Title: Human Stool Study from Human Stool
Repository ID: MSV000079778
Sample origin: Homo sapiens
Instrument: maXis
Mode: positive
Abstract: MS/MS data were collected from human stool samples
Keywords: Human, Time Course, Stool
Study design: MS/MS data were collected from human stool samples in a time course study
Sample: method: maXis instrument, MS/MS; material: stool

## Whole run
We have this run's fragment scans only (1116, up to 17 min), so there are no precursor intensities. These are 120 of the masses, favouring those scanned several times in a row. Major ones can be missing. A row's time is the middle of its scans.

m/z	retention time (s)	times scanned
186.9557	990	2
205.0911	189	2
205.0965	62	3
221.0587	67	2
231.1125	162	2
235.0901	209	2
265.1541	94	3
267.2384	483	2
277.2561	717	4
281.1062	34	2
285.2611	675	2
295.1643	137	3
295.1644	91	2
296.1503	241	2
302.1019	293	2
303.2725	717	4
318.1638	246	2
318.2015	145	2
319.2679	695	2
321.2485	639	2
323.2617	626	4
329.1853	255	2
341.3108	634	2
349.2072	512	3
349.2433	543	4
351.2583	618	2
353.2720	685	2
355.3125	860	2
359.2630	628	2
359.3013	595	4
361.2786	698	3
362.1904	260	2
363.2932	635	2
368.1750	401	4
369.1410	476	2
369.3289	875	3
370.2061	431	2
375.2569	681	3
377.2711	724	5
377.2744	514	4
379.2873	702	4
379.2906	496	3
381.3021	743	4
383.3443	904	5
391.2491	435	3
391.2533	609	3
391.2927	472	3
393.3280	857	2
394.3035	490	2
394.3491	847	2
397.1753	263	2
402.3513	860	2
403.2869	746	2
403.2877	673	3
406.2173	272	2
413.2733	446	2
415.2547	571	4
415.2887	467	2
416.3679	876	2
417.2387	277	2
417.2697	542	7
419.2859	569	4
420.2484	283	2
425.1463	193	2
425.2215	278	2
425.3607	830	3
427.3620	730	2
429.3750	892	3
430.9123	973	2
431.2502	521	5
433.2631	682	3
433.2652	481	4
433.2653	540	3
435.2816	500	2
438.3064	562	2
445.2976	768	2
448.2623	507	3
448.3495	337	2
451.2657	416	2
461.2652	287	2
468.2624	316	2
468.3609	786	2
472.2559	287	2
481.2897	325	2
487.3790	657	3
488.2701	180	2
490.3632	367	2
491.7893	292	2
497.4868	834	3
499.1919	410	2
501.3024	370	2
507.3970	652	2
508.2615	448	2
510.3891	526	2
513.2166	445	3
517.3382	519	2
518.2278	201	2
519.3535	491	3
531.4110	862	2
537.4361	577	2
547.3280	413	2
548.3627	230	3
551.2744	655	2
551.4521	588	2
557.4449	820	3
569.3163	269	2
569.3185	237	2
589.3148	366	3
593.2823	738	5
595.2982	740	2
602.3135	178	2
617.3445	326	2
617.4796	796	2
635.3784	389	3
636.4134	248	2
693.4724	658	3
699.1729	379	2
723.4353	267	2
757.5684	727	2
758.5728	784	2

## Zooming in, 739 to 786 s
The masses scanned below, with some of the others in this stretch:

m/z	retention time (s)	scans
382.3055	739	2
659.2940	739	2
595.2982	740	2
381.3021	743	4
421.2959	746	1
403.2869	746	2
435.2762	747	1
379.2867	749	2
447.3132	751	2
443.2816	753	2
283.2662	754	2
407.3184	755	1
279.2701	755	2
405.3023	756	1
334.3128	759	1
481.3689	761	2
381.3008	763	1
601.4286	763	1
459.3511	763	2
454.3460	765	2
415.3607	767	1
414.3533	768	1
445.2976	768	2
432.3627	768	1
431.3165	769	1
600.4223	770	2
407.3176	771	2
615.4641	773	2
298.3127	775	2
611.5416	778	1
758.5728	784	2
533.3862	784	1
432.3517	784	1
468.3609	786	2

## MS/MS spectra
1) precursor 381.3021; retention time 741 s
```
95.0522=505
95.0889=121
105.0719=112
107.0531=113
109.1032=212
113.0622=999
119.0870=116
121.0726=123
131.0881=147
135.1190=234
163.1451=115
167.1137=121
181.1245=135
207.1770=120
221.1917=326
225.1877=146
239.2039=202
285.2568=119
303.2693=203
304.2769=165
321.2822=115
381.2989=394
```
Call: Neutral losses: C2H4O2 to 321.2822.

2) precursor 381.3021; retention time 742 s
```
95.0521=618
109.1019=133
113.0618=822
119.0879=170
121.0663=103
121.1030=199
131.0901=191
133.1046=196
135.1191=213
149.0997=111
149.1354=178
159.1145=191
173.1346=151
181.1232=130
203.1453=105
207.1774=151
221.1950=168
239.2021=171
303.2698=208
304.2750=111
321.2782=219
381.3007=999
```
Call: Neutral losses: C2H4O2 to 321.2782. Fragments with one fitting formula: 121.1030 C9H13+, 109.1019 C8H13+.

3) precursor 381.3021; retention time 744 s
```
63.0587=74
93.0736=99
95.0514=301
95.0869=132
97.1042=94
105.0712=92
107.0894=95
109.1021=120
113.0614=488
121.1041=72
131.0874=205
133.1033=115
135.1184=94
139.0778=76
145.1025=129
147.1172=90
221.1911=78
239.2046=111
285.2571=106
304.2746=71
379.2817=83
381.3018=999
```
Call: Fragments with one fitting formula: 135.1184 C10H15+, 113.0614 C6H9O2+, 109.1021 C8H13+, 95.0869 C7H11+.

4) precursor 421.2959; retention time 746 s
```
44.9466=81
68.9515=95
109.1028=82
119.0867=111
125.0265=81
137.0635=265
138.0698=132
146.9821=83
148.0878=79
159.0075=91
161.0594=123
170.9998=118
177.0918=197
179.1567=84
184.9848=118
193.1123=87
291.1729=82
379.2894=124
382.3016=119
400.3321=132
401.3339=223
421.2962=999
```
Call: Neutral losses: C2H2O to 379.2894. Fragments with one fitting formula: 109.1028 C8H13+.

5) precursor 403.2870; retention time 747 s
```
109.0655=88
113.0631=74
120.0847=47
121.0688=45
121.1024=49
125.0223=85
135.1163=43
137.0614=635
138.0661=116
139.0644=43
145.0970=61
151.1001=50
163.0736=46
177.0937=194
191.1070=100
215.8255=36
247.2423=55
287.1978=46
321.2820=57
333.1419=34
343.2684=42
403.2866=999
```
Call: Fragments with one fitting formula: 121.1024 C9H13+.

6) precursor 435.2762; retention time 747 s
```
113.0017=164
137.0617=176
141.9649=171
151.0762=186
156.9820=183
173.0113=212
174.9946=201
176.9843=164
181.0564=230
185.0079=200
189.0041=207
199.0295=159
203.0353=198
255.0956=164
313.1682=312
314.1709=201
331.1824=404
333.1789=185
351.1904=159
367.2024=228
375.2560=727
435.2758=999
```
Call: Ion formula probably C23H40NaO6+. A better scan would help confirm this.

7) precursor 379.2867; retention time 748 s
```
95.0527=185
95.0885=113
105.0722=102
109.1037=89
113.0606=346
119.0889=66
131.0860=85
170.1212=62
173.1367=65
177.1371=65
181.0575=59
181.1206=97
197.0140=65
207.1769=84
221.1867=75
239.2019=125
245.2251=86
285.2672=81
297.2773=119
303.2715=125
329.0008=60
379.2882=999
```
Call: Ion formula probably C23H39O4+. A better scan would help confirm this.

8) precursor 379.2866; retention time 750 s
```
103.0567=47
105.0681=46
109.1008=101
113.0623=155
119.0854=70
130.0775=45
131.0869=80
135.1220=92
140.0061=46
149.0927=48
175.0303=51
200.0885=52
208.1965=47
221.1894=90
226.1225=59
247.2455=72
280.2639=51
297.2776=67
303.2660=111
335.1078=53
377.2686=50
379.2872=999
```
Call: Ion formula probably C23H39O4+. A better scan would help confirm this.

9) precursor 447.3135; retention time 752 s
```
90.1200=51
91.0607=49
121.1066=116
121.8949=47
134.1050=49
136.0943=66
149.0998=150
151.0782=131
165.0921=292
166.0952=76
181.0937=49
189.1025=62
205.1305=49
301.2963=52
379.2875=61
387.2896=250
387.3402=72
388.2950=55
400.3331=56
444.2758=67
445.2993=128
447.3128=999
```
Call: Neutral losses: C2H4O2 to 387.2896.

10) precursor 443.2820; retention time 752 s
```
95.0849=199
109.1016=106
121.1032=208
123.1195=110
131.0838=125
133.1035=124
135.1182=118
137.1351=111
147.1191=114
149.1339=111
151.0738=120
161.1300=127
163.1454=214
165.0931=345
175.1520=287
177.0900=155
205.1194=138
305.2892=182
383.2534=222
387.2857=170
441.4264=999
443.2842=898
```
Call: Fragments with one fitting formula: 149.1339 C11H17+, 135.1182 C10H15+.

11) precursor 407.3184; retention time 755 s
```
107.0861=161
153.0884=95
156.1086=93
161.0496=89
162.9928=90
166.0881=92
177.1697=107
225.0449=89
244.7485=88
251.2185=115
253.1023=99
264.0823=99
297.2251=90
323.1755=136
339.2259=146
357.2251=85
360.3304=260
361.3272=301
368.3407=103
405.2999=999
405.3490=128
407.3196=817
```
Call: Fragments with one fitting formula: 107.0861 C8H11+.

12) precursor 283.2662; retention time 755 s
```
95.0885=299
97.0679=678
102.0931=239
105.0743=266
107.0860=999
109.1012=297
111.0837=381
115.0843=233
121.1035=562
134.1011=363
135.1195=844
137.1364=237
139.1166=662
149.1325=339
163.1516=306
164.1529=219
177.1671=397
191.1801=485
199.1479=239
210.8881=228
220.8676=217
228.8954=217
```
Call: The ion is C18H35O2+. A better scan would help confirm this. Some main peaks are unassigned, so the spectrum may be mixed.

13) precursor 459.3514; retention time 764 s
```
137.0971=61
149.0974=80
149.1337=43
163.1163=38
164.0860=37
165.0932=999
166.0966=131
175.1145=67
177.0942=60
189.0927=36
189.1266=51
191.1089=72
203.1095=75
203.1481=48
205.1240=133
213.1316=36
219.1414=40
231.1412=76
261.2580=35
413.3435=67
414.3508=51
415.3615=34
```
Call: The ion is C29H47O4+. A better scan would help confirm this. Some main peaks are unassigned, so the spectrum may be mixed.

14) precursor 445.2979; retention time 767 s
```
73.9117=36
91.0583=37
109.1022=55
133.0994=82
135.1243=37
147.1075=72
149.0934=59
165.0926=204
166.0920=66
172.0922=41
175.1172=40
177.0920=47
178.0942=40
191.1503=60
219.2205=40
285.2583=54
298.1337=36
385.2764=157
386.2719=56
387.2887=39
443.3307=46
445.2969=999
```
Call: Neutral losses: C2H4O2 to 385.2764. Fragments with one fitting formula: 109.1022 C8H13+.

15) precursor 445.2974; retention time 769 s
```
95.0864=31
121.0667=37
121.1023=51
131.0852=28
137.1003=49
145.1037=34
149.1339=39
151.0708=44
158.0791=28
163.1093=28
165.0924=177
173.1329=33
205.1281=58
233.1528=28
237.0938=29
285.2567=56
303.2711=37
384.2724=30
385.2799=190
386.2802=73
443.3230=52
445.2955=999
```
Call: Neutral losses: C2H4O2 to 385.2799. Fragments with one fitting formula: 149.1339 C11H17+, 121.1023 C9H13+, 95.0864 C7H11+.

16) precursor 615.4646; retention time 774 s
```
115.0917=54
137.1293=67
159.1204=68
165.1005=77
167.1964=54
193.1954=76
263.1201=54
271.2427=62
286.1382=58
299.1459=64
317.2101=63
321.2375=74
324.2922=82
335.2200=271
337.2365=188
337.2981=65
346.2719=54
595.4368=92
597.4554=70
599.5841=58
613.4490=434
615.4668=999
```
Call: Neutral losses: H2O to 597.4554.

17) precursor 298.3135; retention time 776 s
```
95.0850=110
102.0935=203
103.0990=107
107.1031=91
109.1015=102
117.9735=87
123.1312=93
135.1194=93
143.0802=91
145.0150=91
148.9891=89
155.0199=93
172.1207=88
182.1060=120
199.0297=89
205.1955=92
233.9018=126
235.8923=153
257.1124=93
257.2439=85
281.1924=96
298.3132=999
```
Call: Ion formula probably C19H40NO+. A better scan would help confirm this.

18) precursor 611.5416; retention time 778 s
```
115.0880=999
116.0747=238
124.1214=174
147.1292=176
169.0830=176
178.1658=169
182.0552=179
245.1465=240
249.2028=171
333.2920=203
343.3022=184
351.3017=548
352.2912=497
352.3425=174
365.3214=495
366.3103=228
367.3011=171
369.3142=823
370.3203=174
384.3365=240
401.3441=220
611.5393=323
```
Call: The ion is C36H71N2O5+. A better scan would help confirm this.

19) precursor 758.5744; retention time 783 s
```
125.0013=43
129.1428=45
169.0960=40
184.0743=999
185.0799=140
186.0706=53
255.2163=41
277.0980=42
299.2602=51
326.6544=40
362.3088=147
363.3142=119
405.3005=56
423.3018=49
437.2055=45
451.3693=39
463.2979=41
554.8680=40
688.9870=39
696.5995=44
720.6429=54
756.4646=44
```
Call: Likely the lipid PC 34:2 (C42H80NO8P, [M+H]+).
Peak assignments:
- 125.0013 = C2H6O4P+
- 299.2602 = C18H35O3+
- 405.3005 = C25H41O4+
- 423.3018 = C25H44O3P+

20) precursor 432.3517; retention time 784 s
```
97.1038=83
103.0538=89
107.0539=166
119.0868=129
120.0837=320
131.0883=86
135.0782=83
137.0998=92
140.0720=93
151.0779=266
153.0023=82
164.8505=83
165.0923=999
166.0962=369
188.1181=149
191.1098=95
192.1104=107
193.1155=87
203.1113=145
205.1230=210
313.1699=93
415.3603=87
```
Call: Ion formula probably C27H46NO3+. A better scan would help confirm this.
Peak assignments:
- 103.0538 = C8H7+
- 119.0868 = C9H11+
- 140.0720 = C7H10NO2+
- 165.0923 = C10H13O2+
- 205.1230 = C13H17O2+

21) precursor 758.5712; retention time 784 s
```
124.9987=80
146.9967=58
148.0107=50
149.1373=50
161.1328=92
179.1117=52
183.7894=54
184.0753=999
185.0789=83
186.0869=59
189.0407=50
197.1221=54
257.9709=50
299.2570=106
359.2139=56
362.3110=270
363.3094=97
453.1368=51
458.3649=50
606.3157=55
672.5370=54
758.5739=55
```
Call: Fragments are those of a phosphatidylcholine. Mass fits PC 34:2, C42H80NO8P, as [M+H]+.
Peak assignments:
- 124.9987 = C2H6O4P+
- 161.1328 = C12H17+
- 186.0869 = C5H17NO4P+
- 299.2570 = C18H35O3+
- 363.3094 = C20H43O5+
- 758.5739 = C42H81NO8P+ precursor

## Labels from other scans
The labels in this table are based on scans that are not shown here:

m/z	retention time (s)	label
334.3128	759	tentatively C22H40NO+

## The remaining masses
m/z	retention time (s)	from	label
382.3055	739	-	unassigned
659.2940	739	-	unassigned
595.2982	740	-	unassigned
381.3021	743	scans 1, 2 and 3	unassigned
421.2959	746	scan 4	unassigned
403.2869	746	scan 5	unassigned
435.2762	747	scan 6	tentatively C23H40NaO6+
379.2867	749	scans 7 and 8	tentatively C23H39O4+
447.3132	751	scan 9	unassigned
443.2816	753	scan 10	unassigned
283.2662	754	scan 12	probably C18H35O2+ (the spectrum may be mixed)
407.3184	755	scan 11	unassigned
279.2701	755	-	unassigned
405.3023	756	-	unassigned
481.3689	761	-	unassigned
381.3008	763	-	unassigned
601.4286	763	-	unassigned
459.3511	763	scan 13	probably C29H47O4+ (the spectrum may be mixed)
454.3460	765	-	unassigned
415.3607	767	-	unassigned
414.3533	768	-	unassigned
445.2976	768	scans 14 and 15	unassigned
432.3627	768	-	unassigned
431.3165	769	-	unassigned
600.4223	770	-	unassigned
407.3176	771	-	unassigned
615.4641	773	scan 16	unassigned
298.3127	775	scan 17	tentatively C19H40NO+
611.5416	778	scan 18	probably C36H71N2O5+
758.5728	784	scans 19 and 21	likely PC 34:2, C42H80NO8P [M+H]+
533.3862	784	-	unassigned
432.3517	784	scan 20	tentatively C27H46NO3+
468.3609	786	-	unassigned